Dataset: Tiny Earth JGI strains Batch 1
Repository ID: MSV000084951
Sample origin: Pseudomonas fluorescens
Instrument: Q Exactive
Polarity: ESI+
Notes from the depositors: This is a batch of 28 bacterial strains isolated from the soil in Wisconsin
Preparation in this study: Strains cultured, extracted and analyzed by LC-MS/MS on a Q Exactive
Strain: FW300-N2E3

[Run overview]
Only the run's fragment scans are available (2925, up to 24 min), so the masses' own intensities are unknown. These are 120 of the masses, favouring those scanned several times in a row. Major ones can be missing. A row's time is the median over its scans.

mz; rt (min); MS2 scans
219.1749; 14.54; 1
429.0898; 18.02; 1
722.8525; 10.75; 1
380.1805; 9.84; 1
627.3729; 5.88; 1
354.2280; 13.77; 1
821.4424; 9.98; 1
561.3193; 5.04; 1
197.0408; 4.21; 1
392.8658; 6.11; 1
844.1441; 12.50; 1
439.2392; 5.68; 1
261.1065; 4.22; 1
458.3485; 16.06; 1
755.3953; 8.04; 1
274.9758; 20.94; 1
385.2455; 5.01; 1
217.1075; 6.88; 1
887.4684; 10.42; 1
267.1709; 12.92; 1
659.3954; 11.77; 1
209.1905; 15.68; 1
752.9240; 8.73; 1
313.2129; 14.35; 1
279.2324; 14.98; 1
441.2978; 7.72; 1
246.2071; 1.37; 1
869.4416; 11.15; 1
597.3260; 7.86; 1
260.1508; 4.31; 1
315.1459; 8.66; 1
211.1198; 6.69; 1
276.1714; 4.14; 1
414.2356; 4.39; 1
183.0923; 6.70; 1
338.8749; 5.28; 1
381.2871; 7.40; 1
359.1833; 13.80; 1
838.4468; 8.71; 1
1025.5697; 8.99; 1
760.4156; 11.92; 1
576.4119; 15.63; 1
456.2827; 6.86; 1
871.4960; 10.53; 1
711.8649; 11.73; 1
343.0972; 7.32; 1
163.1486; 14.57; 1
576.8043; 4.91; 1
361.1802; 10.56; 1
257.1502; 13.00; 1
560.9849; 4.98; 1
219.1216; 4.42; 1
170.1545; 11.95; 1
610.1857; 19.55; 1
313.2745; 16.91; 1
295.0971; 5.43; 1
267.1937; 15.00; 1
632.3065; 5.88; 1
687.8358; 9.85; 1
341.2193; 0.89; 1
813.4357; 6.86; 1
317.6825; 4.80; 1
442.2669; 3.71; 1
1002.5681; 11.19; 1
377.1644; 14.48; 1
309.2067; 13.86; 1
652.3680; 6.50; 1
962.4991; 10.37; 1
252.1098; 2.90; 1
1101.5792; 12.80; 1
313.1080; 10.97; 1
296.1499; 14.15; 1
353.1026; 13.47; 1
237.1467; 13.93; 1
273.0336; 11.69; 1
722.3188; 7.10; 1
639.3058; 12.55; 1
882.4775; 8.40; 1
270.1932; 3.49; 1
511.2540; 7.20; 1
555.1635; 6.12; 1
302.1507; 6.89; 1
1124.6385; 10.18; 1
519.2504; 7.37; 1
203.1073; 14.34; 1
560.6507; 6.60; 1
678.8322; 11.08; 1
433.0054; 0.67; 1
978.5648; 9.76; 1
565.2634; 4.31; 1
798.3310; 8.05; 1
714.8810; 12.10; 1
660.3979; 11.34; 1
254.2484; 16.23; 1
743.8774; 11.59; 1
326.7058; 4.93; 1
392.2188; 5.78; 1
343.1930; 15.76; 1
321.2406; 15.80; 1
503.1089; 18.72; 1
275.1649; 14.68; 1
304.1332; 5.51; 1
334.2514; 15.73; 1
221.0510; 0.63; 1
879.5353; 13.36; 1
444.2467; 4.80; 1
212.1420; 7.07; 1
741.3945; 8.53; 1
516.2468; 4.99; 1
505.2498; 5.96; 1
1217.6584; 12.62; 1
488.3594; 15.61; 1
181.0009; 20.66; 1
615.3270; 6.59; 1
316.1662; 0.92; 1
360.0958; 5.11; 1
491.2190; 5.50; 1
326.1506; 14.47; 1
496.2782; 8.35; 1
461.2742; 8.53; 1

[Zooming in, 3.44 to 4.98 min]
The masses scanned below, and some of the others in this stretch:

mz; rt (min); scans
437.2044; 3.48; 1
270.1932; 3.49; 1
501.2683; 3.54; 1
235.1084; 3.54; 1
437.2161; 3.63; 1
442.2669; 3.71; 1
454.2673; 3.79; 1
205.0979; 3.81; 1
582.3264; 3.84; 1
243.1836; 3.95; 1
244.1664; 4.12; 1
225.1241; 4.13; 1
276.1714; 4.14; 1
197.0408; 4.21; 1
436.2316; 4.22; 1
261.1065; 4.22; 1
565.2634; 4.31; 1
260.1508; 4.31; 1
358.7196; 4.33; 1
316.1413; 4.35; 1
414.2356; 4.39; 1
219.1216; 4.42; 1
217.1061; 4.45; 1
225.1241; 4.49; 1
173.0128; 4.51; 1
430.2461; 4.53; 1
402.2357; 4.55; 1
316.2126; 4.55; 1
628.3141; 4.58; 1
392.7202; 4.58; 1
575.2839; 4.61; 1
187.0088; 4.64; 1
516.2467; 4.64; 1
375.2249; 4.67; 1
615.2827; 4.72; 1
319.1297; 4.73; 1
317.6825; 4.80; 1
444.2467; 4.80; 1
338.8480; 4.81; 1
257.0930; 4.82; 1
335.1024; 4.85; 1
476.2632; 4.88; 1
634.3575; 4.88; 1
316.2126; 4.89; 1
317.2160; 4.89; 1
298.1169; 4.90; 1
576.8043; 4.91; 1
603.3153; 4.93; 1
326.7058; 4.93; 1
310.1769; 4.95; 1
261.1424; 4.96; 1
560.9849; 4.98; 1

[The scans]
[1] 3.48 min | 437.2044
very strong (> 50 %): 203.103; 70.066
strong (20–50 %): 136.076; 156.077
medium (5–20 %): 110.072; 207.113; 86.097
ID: C20H29N4O7+; most likely C20H28N4O7 as [M+H]+. No structure assigned. (p = 0.98).
Structure candidates for C20H28N4O7 [M+H]+, most likely first: CC(NC(=O)C(N)Cc1ccc(O)cc1)C(=O)N1CCCC1C(=O)NC(CO)C(=O)O (in silico) (10%); CC(N)C(=O)NC(Cc1ccc(O)cc1)C(=O)N1CCCC1C(=O)NC(CO)C(=O)O (in silico) (6%); none of these (84%)
Assigned peaks: 70.066: C4H8N+; 86.097: C5H12N+; 110.072: C5H8N3+; 136.076: C8H10NO+; 156.077: C6H10N3O2+; 203.103: C8H15N2O4+; 207.113: C11H15N2O2+

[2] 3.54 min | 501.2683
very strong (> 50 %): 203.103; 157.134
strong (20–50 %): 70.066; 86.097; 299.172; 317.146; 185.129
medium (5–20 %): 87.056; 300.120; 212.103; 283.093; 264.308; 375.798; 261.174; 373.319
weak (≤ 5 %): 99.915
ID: C21H37N6O8+; most likely C21H36N6O8 as [M+H]+. No structure assigned. (p = 0.97). Class: Polypeptides.
Structure candidates for C21H36N6O8 [M+H]+, most likely first: CC(C)CC(NC(=O)C(C)N)C(=O)NC(CC(N)=O)C(=O)N1CCCC1C(=O)NC(CO)C(=O)O (in silico) (16%); CC(C)CC(NC(=O)C(C)N)C(=O)NC(CC(N)=O)C(=O)NC(CO)C(=O)N1CCCC1C(=O)O (3%); none of these (81%)
Assigned peaks: 70.066: C4H8N+; 86.097: C5H12N+; 87.056: C3H7N2O+; 157.134: C8H17N2O+; 185.129: C9H17N2O2+; 203.103: C8H15N2O4+; 212.103: C9H14N3O3+; 283.093: C12H15N2O6+; 300.120: C12H18N3O6+; 317.146: C12H21N4O6+

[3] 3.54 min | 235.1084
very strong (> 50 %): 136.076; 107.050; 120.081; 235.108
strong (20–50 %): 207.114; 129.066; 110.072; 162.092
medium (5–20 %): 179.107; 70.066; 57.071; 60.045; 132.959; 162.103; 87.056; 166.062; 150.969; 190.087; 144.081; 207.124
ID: C12H15N2O3+; most likely C12H14N2O3 as [M+H]+. No structure assigned. (p = 0.88).
Structure candidates for C12H14N2O3 [M+H]+, most likely first: cyclo(L-Tyr-Ala), CC1NC(=O)C(Cc2ccc(O)cc2)NC1=O (42%); CYCLO(-PHE-SER), O=C1NC(Cc2ccccc2)C(=O)NC1CO (3%); none of these (55%)
Assigned peaks: 57.071: C4H9+; 60.045: C2H6NO+; 70.066: C4H8N+; 87.056: C3H7N2O+; 107.050: C7H7O+; 120.081: C8H10N+; 129.066: C5H9N2O2+; 136.076: C8H10NO+ (loss of C4H5NO2); 144.081: C10H10N+ (loss of C2H5NO3); 162.092: C10H12NO+ (loss of C2H3NO2); 179.107: C11H15O2+ (loss of CN2O); 190.087: C11H12NO2+ (loss of CH3NO); 207.114: C11H15N2O2+ (loss of CO); 235.108: C12H15N2O3+ precursor

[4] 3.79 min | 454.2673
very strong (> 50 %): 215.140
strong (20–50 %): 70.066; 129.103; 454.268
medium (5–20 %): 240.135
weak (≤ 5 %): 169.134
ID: C21H36N5O6+; most likely C21H35N5O6 as [M+H]+. No structure assigned. (p = 0.97). Class: Polypeptides.
Structure candidates for C21H35N5O6 [M+H]+, most likely first: CC(C)C(NC(=O)C1CCCN1C(=O)C(CCCCN)NC(=O)C1CCC(=O)N1)C(=O)O (in silico) (21%); none of these (79%)
Assigned peaks: 70.066: C4H8N+; 129.103: C6H13N2O+; 169.134: C9H17N2O+; 215.140: C10H19N2O3+; 240.135: C11H18N3O3+; 454.268: C21H36N5O6+ precursor

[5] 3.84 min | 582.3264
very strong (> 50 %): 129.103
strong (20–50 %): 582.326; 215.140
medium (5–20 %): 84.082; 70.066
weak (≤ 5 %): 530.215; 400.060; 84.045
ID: C26H44N7O8+; most likely C26H43N7O8 as [M+H]+. No structure assigned. (p = 0.92).
Structure candidates for C26H43N7O8 [M+H]+, most likely first: CC(C)C(NC(=O)C1CCCN1C(=O)C(CCCCN)NC(=O)C(CCC(N)=O)NC(=O)C1CCC(=O)N1)C(=O)O (in silico) (21%); none of these (79%)
Assigned peaks: 70.066: C4H8N+; 84.045: C4H6NO+; 84.082: C5H10N+; 129.103: C6H13N2O+; 215.140: C10H19N2O3+; 582.326: C26H44N7O8+ precursor

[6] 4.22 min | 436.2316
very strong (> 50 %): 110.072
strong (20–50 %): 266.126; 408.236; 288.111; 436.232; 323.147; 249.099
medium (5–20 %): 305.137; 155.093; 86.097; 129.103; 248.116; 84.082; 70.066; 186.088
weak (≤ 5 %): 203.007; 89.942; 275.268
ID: C19H30N7O5+; most likely C19H29N7O5 as [M+H]+. No structure assigned. (p = 0.93).
Assigned peaks: 70.066: C4H8N+; 84.082: C5H10N+; 86.097: C5H12N+; 110.072: C5H8N3+; 129.103: C6H13N2O+; 155.093: C6H11N4O+; 186.088: C7H12N3O3+; 248.116: C11H14N5O2+; 249.099: C11H13N4O3+; 266.126: C11H16N5O3+; 288.111: C13H14N5O3+; 305.137: C13H17N6O3+; 323.147: C13H19N6O4+; 436.232: C19H30N7O5+ precursor

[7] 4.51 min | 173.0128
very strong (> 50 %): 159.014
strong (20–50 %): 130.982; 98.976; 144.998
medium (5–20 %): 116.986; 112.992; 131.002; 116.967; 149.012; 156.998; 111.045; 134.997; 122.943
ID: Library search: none. No formula scored well. Precursor loses C2H2O to 131.002, C2H4O2 to 112.992. Fragments with one fitting formula: 111.045 C6H7O2+.

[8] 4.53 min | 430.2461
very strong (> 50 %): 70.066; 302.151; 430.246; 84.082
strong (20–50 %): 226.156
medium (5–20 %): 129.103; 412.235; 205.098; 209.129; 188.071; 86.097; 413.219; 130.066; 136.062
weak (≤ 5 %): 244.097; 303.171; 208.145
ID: Likely NCCCCC(N)C(=O)N1CCCC1C(=O)NC(Cc1c[nH]c2ccccc12)C(=O)O or a close isomer (C22H31N5O4, [M+H]+). (p = 0.74). Class: Carboxylic acids and derivatives.
Assigned peaks: 70.066: C4H8N+; 84.082: C5H10N+; 86.097: C5H12N+; 129.103: C6H13N2O+; 130.066: C9H8N+; 136.062: C5H6N5+; 188.071: C11H10NO2+; 205.098: C11H13N2O2+; 208.145: C11H18N3O+; 209.129: C11H17N2O2+; 226.156: C11H20N3O2+; 244.097: C14H14NO3+; 302.151: C16H20N3O3+; 303.171: C17H23N2O3+; 412.235: C22H30N5O3+ (loss of H2O); 413.219: C22H29N4O4+ (loss of NH3); 430.246: C22H32N5O4+ precursor

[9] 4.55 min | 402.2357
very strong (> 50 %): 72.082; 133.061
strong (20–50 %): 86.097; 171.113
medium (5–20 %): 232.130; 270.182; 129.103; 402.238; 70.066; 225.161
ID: C17H32N5O6+; most likely C17H31N5O6 as [M+H]+. No structure assigned. (p = 1.00).
Structure candidates for C17H31N5O6 [M+H]+, most likely first: CCC(C)C(N)C(=O)NCC(=O)NC(C(=O)NC(CC(N)=O)C(=O)O)C(C)C (in silico) (10%); CC(C)CC(N)C(=O)NCC(=O)NC(C(=O)NC(CC(N)=O)C(=O)O)C(C)C (in silico) (6%); none of these (84%)
Assigned peaks: 70.066: C4H8N+; 72.082: C4H10N+; 86.097: C5H12N+; 129.103: C6H13N2O+; 133.061: C4H9N2O3+; 171.113: C8H15N2O2+; 225.161: C12H21N2O2+; 232.130: C9H18N3O4+; 270.182: C13H24N3O3+; 402.238: C17H32N5O6+ precursor

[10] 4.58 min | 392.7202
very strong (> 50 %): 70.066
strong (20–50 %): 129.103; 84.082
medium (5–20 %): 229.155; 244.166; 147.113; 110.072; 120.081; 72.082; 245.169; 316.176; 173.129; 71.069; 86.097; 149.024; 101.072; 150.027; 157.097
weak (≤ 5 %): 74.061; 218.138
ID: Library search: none. No formula scored well. Fragments with one fitting formula: 173.129 C8H17N2O2+, 147.113 C6H15N2O2+, 129.103 C6H13N2O+, 120.081 C8H10N+, 110.072 C5H8N3+, 101.072 C4H9N2O+, 86.097 C5H12N+.

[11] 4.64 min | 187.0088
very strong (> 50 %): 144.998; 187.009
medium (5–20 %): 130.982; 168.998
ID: Likely inorganic or metal-containing ion. This scan alone may not settle the call. (p = 0.77)

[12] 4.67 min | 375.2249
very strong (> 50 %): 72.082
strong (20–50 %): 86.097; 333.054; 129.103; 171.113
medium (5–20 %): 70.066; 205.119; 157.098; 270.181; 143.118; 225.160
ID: The ion is C16H31N4O6+. (p = 0.90).
Assigned peaks: 70.066: C4H8N+; 72.082: C4H10N+; 86.097: C5H12N+; 129.103: C6H13N2O+; 143.118: C7H15N2O+; 157.098: C7H13N2O2+; 171.113: C8H15N2O2+; 205.119: C8H17N2O4+; 225.160: C12H21N2O2+; 270.181: C13H24N3O3+

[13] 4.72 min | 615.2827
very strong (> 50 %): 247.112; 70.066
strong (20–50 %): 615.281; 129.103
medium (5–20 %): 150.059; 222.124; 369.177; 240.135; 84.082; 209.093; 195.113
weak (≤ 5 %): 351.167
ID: C26H43N6O9S+; most likely C26H42N6O9S as [M+H]+. No structure assigned. (p = 0.96).
Structure candidates for C26H42N6O9S [M+H]+, most likely first: CSCCC(NC(=O)C1CCCN1C(=O)C(CCC(=O)O)NC(=O)C(CCCCN)NC(=O)C1CCC(=O)N1)C(=O)O (in silico) (21%); none of these (79%)
Assigned peaks: 70.066: C4H8N+; 84.082: C5H10N+; 129.103: C6H13N2O+; 150.059: C5H12NO2S+; 195.113: C10H15N2O2+; 209.093: C10H13N2O3+; 222.124: C11H16N3O2+; 240.135: C11H18N3O3+; 369.177: C22H27NO2S+•; 615.281: C26H43N6O9S+ precursor

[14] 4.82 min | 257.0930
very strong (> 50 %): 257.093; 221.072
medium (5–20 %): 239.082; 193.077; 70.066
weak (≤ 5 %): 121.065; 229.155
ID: C14H13N2O3+; most likely C14H12N2O3 as [M+H]+. No structure assigned. (p = 0.79).
Assigned peaks: 70.066: C4H8N+; 121.065: C8H9O+; 193.077: C13H9N2+ (loss of CH2O2 + H2O); 221.072: C14H9N2O+ (loss of 2 H2O); 239.082: C14H11N2O2+ (loss of H2O); 257.093: C14H13N2O3+ precursor

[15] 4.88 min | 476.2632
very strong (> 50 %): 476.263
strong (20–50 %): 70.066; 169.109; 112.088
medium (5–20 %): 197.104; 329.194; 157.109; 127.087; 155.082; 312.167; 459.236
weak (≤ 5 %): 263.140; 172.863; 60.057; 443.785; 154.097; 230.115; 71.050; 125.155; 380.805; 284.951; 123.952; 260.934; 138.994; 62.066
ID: C22H34N7O5+; most likely C22H33N7O5 as [M+H]+. No structure assigned. (p = 0.98). Class: Polypeptides.
Structure candidates for C22H33N7O5 [M+H]+, most likely first: N=C(N)NCCCC(N)C(=O)NCC(=O)N1CCCC1C(=O)NC(Cc1ccccc1)C(=O)O (in silico) (16%); none of these (84%)
Assigned peaks: 70.066: C4H8N+; 71.050: C4H7O+; 112.088: C5H10N3+; 127.087: C6H11N2O+; 155.082: C7H11N2O2+; 157.109: C6H13N4O+; 169.109: C7H13N4O+; 197.104: C8H13N4O2+; 263.140: C14H19N2O3+; 312.167: C13H22N5O4+; 329.194: C13H25N6O4+; 459.236: C22H31N6O5+ (loss of NH3); 476.263: C22H34N7O5+ precursor

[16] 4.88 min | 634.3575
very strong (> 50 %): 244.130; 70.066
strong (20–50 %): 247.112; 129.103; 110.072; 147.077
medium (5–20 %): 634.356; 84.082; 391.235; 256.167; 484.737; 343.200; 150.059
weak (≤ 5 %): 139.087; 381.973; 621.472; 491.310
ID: Ion formula probably C30H48N7O8+. Another ion of the same compound would help confirm this. (p = 0.54).
Assigned peaks: 70.066: C4H8N+; 84.082: C5H10N+; 110.072: C5H8N3+; 129.103: C6H13N2O+; 139.087: C7H11N2O+; 147.077: C5H11N2O3+; 244.130: C10H18N3O4+; 256.167: C12H22N3O3+; 491.310: C22H43N4O8+; 634.356: C30H48N7O8+ precursor

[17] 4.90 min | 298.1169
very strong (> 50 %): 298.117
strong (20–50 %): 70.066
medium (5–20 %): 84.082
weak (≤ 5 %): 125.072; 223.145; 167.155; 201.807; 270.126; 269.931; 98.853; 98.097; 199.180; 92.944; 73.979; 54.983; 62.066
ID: The ion is C14H17N3NaO3+. (p = 0.98). Class: Carboxylic acids and derivatives. Another ion of the same compound would help confirm this.
Assigned peaks: 70.066: C4H8N+; 84.082: C5H10N+; 98.097: C6H12N+; 125.072: C6H9N2O+; 298.117: C14H17N3NaO3+ precursor

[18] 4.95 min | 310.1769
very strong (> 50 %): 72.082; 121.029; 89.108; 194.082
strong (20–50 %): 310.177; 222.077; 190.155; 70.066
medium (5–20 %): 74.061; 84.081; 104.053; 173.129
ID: C15H24N3O4+; most likely C15H23N3O4 as [M+H]+. No structure assigned. (p = 0.99).
Assigned peaks: 70.066: C4H8N+; 72.082: C4H10N+; 74.061: C3H8NO+; 84.081: C5H10N+; 89.108: C4H13N2+; 121.029: C7H5O2+; 173.129: C8H17N2O2+; 190.155: C8H20N3O2+; 194.082: C10H12NO3+; 222.077: C11H12NO4+ (loss of C4H12N2); 310.177: C15H24N3O4+ precursor

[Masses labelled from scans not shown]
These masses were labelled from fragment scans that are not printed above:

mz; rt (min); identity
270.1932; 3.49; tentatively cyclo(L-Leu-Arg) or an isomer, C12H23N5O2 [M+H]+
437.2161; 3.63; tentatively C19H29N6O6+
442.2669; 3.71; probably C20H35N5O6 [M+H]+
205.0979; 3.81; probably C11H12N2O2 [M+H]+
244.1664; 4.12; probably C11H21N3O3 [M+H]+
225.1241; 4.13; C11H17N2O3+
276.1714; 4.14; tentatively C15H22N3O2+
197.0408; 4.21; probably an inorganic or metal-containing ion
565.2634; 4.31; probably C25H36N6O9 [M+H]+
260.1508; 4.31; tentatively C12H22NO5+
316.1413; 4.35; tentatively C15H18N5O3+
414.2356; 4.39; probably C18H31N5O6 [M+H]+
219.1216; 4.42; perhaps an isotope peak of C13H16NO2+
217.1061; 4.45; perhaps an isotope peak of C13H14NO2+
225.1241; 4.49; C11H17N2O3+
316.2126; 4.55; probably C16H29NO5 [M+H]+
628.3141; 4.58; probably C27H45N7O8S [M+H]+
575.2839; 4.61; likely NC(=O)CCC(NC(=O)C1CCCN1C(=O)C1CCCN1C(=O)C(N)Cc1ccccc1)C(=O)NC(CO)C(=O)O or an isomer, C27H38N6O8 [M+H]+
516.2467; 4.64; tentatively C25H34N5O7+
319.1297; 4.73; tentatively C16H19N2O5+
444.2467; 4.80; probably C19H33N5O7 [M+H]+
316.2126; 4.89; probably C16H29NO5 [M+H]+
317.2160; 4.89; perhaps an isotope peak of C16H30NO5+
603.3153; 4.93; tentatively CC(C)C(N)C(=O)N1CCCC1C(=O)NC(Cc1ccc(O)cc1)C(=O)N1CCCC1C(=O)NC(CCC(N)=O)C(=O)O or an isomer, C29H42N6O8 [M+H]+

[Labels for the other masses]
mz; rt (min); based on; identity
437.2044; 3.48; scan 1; probably C20H28N4O7 [M+H]+
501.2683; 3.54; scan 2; probably C21H36N6O8 [M+H]+
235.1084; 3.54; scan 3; probably C12H14N2O3 [M+H]+
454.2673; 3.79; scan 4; probably C21H35N5O6 [M+H]+
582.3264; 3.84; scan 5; probably C26H43N7O8 [M+H]+
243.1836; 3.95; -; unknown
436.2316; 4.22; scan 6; probably C19H29N7O5 [M+H]+
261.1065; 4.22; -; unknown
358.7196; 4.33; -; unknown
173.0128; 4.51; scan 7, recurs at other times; unknown (perhaps background, or a peak's tail)
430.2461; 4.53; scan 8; likely NCCCCC(N)C(=O)N1CCCC1C(=O)NC(Cc1c[nH]c2ccccc12)C(=O)O or an isomer, C22H31N5O4 [M+H]+
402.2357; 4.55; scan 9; probably C17H31N5O6 [M+H]+
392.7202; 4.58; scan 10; unknown
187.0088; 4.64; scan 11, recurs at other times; probably an inorganic or metal-containing ion (perhaps background, or a peak's tail)
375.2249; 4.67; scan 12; C16H31N4O6+
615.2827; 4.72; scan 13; probably C26H42N6O9S [M+H]+
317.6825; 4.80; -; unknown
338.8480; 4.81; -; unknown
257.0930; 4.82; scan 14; probably C14H12N2O3 [M+H]+
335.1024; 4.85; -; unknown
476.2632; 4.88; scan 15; probably C22H33N7O5 [M+H]+
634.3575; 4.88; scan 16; tentatively C30H48N7O8+
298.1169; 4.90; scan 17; probably C14H17N3NaO3+
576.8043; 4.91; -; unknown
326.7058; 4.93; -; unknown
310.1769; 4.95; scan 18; probably C15H23N3O4 [M+H]+
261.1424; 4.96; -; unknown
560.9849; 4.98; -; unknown